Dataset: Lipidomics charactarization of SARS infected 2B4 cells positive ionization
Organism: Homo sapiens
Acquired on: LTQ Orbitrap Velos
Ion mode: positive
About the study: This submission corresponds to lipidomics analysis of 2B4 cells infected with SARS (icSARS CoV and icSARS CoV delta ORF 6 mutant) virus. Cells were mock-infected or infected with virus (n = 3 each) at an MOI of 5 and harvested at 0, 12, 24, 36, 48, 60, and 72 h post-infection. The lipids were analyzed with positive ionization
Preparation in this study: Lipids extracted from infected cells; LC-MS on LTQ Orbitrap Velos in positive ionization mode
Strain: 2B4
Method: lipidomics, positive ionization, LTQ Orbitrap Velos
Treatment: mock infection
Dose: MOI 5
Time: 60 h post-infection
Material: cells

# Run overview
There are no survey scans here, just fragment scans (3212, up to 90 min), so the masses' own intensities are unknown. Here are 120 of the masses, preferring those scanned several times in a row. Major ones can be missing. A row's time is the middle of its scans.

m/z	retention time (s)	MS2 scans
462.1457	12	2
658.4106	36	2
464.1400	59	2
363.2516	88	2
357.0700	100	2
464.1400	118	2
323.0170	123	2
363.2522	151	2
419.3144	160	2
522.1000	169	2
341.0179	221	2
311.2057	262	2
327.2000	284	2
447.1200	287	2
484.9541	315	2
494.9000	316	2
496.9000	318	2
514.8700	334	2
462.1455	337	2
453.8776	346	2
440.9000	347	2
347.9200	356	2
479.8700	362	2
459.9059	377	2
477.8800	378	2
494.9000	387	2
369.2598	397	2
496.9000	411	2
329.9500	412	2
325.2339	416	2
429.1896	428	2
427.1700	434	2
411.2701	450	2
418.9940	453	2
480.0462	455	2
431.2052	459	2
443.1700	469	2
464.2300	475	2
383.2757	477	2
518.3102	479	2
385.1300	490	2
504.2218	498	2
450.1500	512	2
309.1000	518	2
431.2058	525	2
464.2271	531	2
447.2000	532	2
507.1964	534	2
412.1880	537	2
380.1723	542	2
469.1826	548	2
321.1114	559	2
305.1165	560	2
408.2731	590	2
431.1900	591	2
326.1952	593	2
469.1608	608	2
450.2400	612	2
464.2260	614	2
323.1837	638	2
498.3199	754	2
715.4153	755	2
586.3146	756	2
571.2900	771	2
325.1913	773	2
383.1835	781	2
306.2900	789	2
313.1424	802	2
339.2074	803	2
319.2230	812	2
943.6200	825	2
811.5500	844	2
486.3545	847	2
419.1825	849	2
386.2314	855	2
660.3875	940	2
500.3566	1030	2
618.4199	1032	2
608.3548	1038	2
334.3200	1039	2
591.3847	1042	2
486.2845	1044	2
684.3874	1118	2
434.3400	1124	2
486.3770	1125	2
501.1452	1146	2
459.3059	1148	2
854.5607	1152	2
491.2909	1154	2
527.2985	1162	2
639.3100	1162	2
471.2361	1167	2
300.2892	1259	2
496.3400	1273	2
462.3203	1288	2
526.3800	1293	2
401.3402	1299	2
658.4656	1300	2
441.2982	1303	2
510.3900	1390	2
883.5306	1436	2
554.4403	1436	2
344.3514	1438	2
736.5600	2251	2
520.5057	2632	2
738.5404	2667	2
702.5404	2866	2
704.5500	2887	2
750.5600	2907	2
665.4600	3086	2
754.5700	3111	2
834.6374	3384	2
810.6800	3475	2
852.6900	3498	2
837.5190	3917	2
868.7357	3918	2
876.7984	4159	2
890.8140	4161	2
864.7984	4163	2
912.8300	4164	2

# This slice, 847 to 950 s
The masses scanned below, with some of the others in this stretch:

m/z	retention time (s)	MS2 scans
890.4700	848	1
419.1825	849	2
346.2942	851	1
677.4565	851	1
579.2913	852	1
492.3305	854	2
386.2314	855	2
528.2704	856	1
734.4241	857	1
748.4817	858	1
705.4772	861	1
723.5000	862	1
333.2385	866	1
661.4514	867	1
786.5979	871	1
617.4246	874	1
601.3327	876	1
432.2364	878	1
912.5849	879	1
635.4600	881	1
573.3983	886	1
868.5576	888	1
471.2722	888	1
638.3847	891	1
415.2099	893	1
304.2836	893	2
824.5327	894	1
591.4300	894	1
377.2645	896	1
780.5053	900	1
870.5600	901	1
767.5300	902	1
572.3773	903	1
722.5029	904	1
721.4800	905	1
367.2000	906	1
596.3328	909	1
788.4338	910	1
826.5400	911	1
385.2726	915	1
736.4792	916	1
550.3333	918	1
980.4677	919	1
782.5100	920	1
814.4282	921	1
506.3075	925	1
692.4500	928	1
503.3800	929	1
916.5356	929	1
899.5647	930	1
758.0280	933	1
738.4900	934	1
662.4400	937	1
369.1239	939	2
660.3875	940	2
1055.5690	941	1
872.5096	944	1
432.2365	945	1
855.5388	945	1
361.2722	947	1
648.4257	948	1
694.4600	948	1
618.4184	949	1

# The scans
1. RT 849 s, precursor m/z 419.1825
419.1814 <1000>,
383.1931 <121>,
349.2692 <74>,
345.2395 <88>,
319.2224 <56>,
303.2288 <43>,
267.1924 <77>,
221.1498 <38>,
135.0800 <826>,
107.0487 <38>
Tentative composition C24H28NaO5+.
Candidates for C24H28O5 [M+Na]+, with the chance of each: 49% C#CCOCC(O)COc1ccc(C(C)(C)c2ccc(OCC3CO3)cc2)cc1; 51% not listed
Annotated peaks: m/z 107.0487 C7H7O+; m/z 135.0800 C9H11O+; m/z 221.1498 C12H22NaO2+; m/z 419.1814 C24H28NaO5+ precursor

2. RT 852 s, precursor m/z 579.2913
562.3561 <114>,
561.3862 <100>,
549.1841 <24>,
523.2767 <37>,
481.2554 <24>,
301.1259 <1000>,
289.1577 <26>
Tentative composition C32H44NaO8+. A better scan would help confirm this.

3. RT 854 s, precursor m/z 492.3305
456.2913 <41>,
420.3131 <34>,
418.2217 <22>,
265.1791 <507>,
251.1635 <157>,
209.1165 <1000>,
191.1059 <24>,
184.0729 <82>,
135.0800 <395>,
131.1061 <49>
Ion C28H46NO6+, likely [M+NH4]+ of C28H42O6; structure open. Class: Benzene and substituted derivatives.
Candidates for C28H42O6 [M+NH4]+, with the chance of each: 20% CC(C)OCC(O)COc1ccc(C(C)(C)c2ccc(OCC(O)COC(C)(C)C)cc2)cc1; 14% CCC(C)OCC(O)COc1ccc(C(C)(C)c2ccc(OCC(O)COC(C)C)cc2)cc1; 66% not listed
Annotated peaks: m/z 131.1061 C7H15O2+; m/z 135.0800 C9H11O+; m/z 209.1165 C12H17O3+; m/z 251.1635 C15H23O3+; m/z 265.1791 C16H25O3+

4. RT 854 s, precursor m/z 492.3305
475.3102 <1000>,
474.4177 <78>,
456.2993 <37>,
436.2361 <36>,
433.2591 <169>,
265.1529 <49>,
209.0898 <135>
Ion formula C28H46NO6+; adduct and structure open. A better scan would help confirm this.

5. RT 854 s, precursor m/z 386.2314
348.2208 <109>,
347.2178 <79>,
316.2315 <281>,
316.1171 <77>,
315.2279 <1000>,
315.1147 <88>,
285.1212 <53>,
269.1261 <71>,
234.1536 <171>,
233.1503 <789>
Tentative composition C23H32NO4+. A better scan would help confirm this.

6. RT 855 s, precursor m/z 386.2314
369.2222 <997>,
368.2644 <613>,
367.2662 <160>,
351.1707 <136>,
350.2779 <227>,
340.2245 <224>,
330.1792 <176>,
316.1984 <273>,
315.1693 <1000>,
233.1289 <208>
Tentative composition C23H32NO4+. A better scan would help confirm this. Much of the strong signal is not assigned to this ion.

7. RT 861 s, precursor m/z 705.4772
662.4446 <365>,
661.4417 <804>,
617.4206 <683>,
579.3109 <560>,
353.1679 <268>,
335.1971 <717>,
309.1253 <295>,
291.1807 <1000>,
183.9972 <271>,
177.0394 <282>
Ion C37H69O12+, likely [M+H]+ of C37H68O12; structure open. A better scan would help confirm this.
Candidates for C37H68O12 [M+H]+, with the chance of each: 38% CCCCCCCCCc1ccc(OCCOCCOCCOCCOCCOCCOCCOCCOCCOCCOCCO)cc1; 62% not listed
Annotated peaks: m/z 177.0394 C6H9O6+; m/z 291.1807 C14H27O6+; m/z 309.1253 C23H17O+; m/z 335.1971 C23H27O2+; m/z 617.4206 C33H61O10+ (C4H8O2 lost)

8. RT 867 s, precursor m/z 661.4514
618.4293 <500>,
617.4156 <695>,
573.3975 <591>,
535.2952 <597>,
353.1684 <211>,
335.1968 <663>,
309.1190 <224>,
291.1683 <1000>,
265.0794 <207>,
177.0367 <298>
Tentative composition C35H65O11+. A better scan would help confirm this. Much of the strong signal is not assigned to this ion.

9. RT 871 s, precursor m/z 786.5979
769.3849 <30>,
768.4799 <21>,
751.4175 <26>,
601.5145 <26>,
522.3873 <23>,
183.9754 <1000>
Tentatively the lipid PA 41:3 (C44H81O8P, [M+NH4]+).

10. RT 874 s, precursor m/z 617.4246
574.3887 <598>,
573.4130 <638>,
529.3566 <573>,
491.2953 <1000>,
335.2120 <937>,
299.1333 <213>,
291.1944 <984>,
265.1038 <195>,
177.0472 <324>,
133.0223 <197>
Ion formula C33H61O10+; adduct and structure open. A better scan would help confirm this. Much of the strong signal is not assigned to this ion.

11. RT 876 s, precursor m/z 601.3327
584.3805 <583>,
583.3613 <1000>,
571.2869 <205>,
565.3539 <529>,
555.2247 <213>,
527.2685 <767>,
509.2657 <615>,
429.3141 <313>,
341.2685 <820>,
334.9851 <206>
Tentative composition C27H54O12P+. A better scan would help confirm this. Much of the strong signal is not assigned to this ion.

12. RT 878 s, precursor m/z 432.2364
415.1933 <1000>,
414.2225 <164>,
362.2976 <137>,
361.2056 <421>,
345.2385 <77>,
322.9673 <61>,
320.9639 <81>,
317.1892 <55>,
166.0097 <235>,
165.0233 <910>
Tentative composition C24H34NO6+. A better scan would help confirm this. Much of the strong signal is not assigned to this ion.

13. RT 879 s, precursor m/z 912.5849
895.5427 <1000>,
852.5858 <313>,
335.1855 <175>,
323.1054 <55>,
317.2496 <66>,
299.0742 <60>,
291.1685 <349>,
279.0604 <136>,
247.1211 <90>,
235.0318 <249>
Tentative composition C45H86NO17+. A better scan would help confirm this.
Annotated peaks: m/z 299.0742 C13H15O8+; m/z 317.2496 C21H33O2+; m/z 323.1054 C23H15O2+; m/z 335.1855 C19H27O5+

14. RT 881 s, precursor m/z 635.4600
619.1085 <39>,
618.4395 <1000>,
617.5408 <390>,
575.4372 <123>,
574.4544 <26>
Losses from the precursor: NH3 to 618.4395, C2H4O2 to 575.4372. No confident formula. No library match.

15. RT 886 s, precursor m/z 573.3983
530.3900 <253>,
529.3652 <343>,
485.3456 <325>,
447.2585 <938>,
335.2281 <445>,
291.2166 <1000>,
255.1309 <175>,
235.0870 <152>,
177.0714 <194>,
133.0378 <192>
Ion C31H57O9+, likely [M+H]+ of C31H56O9; structure open. A better scan would help confirm this.
Candidates for C31H56O9 [M+H]+, with the chance of each: 43% CCCCCCCCCc1ccc(OCCOCCOCCOCCOCCOCCOCCOCCO)cc1; 3% CCCCCCC(C)(C)c1ccc(OCCOCCOCCOCCOCCOCCOCCOCCO)cc1; 3% CCC(C)CCC(CC)c1ccc(OCCOCCOCCOCCOCCOCCOCCOCCO)cc1; 51% not listed
Annotated peaks: m/z 177.0714 C14H9+; m/z 291.2166 C15H31O5+; m/z 447.2585 C22H39O9+; m/z 485.3456 C27H49O7+ (C4H8O2 lost)

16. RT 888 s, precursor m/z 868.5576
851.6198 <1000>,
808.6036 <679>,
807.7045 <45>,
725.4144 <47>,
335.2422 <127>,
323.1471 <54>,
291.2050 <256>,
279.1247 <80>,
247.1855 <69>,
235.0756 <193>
Ion formula C43H82NO16+; adduct and structure open. A better scan would help confirm this. Much of the strong signal is not assigned to this ion.

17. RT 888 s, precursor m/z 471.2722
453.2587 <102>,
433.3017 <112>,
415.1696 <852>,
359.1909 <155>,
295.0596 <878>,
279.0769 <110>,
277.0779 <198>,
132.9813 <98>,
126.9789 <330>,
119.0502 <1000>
Tentative composition C28H39O6+. A better scan would help confirm this. Much of the strong signal is not assigned to this ion.

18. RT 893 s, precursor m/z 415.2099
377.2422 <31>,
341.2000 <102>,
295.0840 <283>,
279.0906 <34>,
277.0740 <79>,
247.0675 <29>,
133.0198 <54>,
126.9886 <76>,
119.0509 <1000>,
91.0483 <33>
Tentative composition C24H31O6+. This ion alone may not settle the call. Much of the strong signal is not assigned to this ion.

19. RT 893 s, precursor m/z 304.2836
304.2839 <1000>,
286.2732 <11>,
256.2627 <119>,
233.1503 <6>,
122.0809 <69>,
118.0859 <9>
[M+H]+ of C17H37NO3; a weak lead is N,N-bis(2-hydroxyethyl)tridecan-1-amine oxide, CCCCCCCCCCCCC[N+]([O-])(CCO)CCO or something close to it.
Candidates for C17H37NO3 [M+H]+, with the chance of each: 39% N,N-bis(2-hydroxyethyl)tridecan-1-amine oxide, CCCCCCCCCCCCC[N+]([O-])(CCO)CCO; 61% not listed
Annotated peaks: m/z 118.0859 C5H12NO2+; m/z 122.0809 C4H12NO3+; m/z 256.2627 C16H34NO+ (CH4O2 lost); m/z 286.2732 C17H36NO2+ (H2O lost); m/z 304.2839 C17H38NO3+ precursor

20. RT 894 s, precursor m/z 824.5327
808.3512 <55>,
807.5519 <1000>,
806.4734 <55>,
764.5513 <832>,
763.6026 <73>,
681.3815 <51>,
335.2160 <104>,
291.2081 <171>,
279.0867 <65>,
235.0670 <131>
Ion formula C41H78NO15+; adduct and structure open. A better scan would help confirm this.
Annotated peaks: m/z 279.0867 C14H15O6+; m/z 291.2081 C22H27+

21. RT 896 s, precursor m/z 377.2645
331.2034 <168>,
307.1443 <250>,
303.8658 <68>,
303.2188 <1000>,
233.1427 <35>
Tentative composition C21H38NaO4+. A better scan would help confirm this. Much of the strong signal is not assigned to this ion.

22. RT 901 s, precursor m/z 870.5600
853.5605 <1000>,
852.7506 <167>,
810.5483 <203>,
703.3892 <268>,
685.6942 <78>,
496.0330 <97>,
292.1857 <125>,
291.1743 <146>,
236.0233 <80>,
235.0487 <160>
Tentative composition C43H82NO16+. What was isolated is the M+2 isotope of that ion.

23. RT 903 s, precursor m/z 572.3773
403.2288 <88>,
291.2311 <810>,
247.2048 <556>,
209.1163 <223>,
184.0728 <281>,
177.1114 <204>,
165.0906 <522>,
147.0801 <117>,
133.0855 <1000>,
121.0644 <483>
Tentative formulas, best first: C30H54NO9+, score 0.21. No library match.

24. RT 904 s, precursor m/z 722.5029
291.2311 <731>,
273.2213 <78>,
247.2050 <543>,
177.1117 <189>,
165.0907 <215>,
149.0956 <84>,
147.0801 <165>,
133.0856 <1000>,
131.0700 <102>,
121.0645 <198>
[M+NH4]+ of C37H68O12; a weak lead is CCCCCCCCCc1ccc(OCCOCCOCCOCCOCCOCCOCCOCCOCCOCCOCCO)cc1 or something close to it. Class: Phenol ethers.
Candidates for C37H68O12 [M+NH4]+, with the chance of each: 39% CCCCCCCCCc1ccc(OCCOCCOCCOCCOCCOCCOCCOCCOCCOCCOCCO)cc1; 5% CCCCCCC(C)(C)c1ccc(OCCOCCOCCOCCOCCOCCOCCOCCOCCOCCOCCO)cc1; 5% CCC(C)CCC(CC)c1ccc(OCCOCCOCCOCCOCCOCCOCCOCCOCCOCCOCCO)cc1; 4% CCCCCC(C)(CC)c1ccc(OCCOCCOCCOCCOCCOCCOCCOCCOCCOCCOCCO)cc1; 47% not listed
Annotated peaks: m/z 121.0645 C8H9O+; m/z 131.0700 C6H11O3+; m/z 133.0856 C6H13O3+; m/z 147.0801 C10H11O+; m/z 149.0956 C10H13O+; m/z 165.0907 C10H13O2+; m/z 177.1117 C8H17O4+; m/z 247.2050 C17H27O+; m/z 273.2213 C19H29O+; m/z 291.2311 C19H31O2+

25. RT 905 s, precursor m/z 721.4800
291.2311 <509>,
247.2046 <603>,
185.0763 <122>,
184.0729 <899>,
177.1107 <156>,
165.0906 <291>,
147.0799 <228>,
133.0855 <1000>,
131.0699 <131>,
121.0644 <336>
Tentative formulas, best first: C48H65O5+, score 0.08. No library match.

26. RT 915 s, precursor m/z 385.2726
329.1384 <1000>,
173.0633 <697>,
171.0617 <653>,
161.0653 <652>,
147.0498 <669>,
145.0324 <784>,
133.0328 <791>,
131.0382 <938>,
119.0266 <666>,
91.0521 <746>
Tentative composition C25H37O3+. A better scan would help confirm this. Much of the strong signal is not assigned to this ion.

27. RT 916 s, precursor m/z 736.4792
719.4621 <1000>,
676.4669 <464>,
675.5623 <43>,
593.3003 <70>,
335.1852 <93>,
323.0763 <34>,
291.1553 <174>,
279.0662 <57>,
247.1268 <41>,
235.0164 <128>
Tentative composition C37H70NO13+. A better scan would help confirm this.
Annotated peaks: m/z 279.0662 C17H11O4+; m/z 291.1553 C17H23O4+; m/z 335.1852 C19H27O5+; m/z 676.4669 C35H66NO11+ (C2H4O2 lost); m/z 719.4621 C37H67O13+ (NH3 lost)

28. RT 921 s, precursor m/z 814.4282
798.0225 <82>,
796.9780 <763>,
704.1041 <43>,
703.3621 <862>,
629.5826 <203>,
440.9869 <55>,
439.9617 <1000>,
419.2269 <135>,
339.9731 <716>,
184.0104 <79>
Ion formula C51H60NO8+; adduct and structure open. A better scan would help confirm this. Much of the strong signal is not assigned to this ion.

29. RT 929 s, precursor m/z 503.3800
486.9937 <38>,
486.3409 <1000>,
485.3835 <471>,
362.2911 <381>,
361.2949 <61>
Tentative composition C30H51N2O4+. A better scan would help confirm this.

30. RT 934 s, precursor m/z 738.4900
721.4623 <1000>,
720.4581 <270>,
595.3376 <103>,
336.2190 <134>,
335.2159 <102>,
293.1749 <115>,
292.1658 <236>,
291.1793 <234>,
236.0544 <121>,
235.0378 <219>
Losses from the precursor: NH3 to 721.4623. Tentative formulas, best first: C36H72N3O10S+, score 0.12. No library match.

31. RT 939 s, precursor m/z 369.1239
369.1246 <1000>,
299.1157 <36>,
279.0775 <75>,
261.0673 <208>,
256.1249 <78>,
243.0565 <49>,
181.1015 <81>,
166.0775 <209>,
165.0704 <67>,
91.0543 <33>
Ion C21H22O4P+, likely [M+H]+ of C21H21O4P; structure open. Class: Organic phosphoric acids and derivatives.
Candidates for C21H21O4P [M+H]+, with the chance of each: 21% Tri-o-tolyl phosphate, Cc1ccccc1OP(=O)(Oc1ccccc1C)Oc1ccccc1C; 15% Tris(4-methylphenyl) phosphate, Cc1ccc(OP(=O)(Oc2ccc(C)cc2)Oc2ccc(C)cc2)cc1; 11% Tri-m-Tolyl Phosphate, Cc1cccc(OP(=O)(Oc2cccc(C)c2)Oc2cccc(C)c2)c1; 3% Cc1ccc(OP(=O)(Oc2cccc(C)c2)Oc2cccc(C)c2)cc1; 50% not listed
Annotated peaks: m/z 91.0543 C7H7+; m/z 165.0704 C13H9+; m/z 181.1015 C14H13+; m/z 369.1246 C21H22O4P+ precursor

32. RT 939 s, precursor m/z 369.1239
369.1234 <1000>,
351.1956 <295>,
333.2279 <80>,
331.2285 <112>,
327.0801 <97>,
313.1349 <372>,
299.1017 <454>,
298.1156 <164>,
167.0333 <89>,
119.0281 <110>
Ion formula C21H22O4P+; adduct and structure open. A better scan would help confirm this.

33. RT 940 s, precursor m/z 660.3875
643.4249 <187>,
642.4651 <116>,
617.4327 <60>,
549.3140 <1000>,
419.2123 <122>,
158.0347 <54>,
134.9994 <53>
Ion C40H54NO7+, likely [M+NH4]+ of C40H50O7; structure open. Class: Benzene and substituted derivatives. A better scan would help confirm this.
Candidates for C40H50O7 [M+NH4]+, with the chance of each: 15% CCCCOCC(O)COc1ccc(C(C)(C)c2ccc(OCC(O)COc3ccc(C(C)(C)c4ccc(O)cc4)cc3)cc2)cc1 (in silico); 85% not listed
Annotated peaks: m/z 549.3140 C34H45O6+

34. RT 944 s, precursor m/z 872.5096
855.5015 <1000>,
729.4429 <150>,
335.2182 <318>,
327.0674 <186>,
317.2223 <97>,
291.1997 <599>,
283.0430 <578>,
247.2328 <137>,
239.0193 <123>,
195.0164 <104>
Tentative composition C48H74NO13+. A better scan would help confirm this.
Annotated peaks: m/z 239.0193 C10H7O7+; m/z 283.0430 C12H11O8+; m/z 317.2223 C24H29+; m/z 335.2182 C20H31O4+

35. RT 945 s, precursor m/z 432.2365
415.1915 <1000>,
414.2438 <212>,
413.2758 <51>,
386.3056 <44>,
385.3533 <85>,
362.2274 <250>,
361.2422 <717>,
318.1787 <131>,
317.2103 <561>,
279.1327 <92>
Tentative composition C24H34NO6+. A better scan would help confirm this. Much of the strong signal is not assigned to this ion.

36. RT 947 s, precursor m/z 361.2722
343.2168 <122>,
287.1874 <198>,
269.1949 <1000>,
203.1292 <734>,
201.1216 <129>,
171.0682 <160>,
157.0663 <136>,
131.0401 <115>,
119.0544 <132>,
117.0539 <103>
Tentative composition C23H37O3+. A better scan would help confirm this. Much of the strong signal is not assigned to this ion.

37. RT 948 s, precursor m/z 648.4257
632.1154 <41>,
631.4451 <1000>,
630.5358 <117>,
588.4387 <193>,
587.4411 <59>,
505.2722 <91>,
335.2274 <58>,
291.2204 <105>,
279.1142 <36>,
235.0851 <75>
Ion formula C33H62NO11+; adduct and structure open. A better scan would help confirm this. Much of the strong signal is not assigned to this ion.

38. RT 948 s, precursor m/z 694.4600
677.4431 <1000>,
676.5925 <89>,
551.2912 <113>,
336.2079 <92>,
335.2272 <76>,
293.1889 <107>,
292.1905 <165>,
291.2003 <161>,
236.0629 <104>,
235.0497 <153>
Tentative formulas, best first: C35H69NO10P+, score 0.24. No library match.

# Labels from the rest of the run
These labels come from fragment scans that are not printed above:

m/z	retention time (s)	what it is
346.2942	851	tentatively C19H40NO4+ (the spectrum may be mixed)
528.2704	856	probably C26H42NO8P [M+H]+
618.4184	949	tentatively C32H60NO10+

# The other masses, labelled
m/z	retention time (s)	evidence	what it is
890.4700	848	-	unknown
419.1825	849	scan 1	tentatively C24H28NaO5+
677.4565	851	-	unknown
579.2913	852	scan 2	tentatively C32H44NaO8+
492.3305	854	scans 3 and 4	probably C28H42O6 [M+NH4]+
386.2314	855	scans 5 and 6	tentatively C23H32NO4+
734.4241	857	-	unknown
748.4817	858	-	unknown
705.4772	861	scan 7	probably C37H68O12 [M+H]+
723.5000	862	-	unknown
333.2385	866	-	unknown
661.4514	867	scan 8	tentatively C35H65O11+ (the spectrum may be mixed)
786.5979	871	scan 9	tentatively PA 41:3, C44H81O8P [M+NH4]+
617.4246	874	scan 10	probably C33H61O10+ (the spectrum may be mixed)
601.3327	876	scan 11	tentatively C27H54O12P+ (the spectrum may be mixed)
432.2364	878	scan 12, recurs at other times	tentatively C24H34NO6+ (the spectrum may be mixed) (perhaps background, or a peak's tail)
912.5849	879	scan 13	tentatively C45H86NO17+
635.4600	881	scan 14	unknown
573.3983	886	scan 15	probably C31H56O9 [M+H]+
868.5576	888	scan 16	probably C43H82NO16+ (the spectrum may be mixed)
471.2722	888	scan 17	tentatively C28H39O6+ (the spectrum may be mixed)
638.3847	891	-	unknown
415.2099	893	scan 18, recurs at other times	tentatively C24H31O6+ (the spectrum may be mixed) (perhaps background, or a peak's tail)
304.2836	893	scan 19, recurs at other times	tentatively N,N-bis(2-hydroxyethyl)tridecan-1-amine oxide or an isomer, C17H37NO3 [M+H]+, usually a lab contaminant (perhaps background, or a peak's tail)
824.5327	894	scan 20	probably C41H78NO15+
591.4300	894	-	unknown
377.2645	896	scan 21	tentatively C21H38NaO4+ (the spectrum may be mixed)
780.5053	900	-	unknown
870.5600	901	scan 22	perhaps an isotope peak of C43H82NO16+
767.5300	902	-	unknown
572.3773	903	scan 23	unknown
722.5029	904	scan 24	tentatively CCCCCCCCCc1ccc(OCCOCCOCCOCCOCCOCCOCCOCCOCCOCCOCCO)cc1 or an isomer, C37H68O12 [M+NH4]+, usually a lab contaminant
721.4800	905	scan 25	unknown
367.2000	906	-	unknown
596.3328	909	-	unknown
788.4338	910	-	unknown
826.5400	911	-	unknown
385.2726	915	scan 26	tentatively C25H37O3+ (the spectrum may be mixed)
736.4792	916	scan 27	tentatively C37H70NO13+
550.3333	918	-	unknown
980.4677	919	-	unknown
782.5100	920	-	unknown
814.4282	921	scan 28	probably C51H60NO8+ (the spectrum may be mixed)
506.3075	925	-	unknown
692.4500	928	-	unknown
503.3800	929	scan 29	tentatively C30H51N2O4+
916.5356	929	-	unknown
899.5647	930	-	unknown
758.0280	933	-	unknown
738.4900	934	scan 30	unknown
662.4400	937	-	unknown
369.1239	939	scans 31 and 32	probably C21H21O4P [M+H]+
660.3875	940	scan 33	probably C40H50O7 [M+NH4]+
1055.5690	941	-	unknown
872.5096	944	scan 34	tentatively C48H74NO13+
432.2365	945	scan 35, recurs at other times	tentatively C24H34NO6+ (the spectrum may be mixed) (perhaps background, or a peak's tail)
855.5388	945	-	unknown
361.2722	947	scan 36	tentatively C23H37O3+ (the spectrum may be mixed)
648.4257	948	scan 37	probably C33H62NO11+ (the spectrum may be mixed)
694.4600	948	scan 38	unknown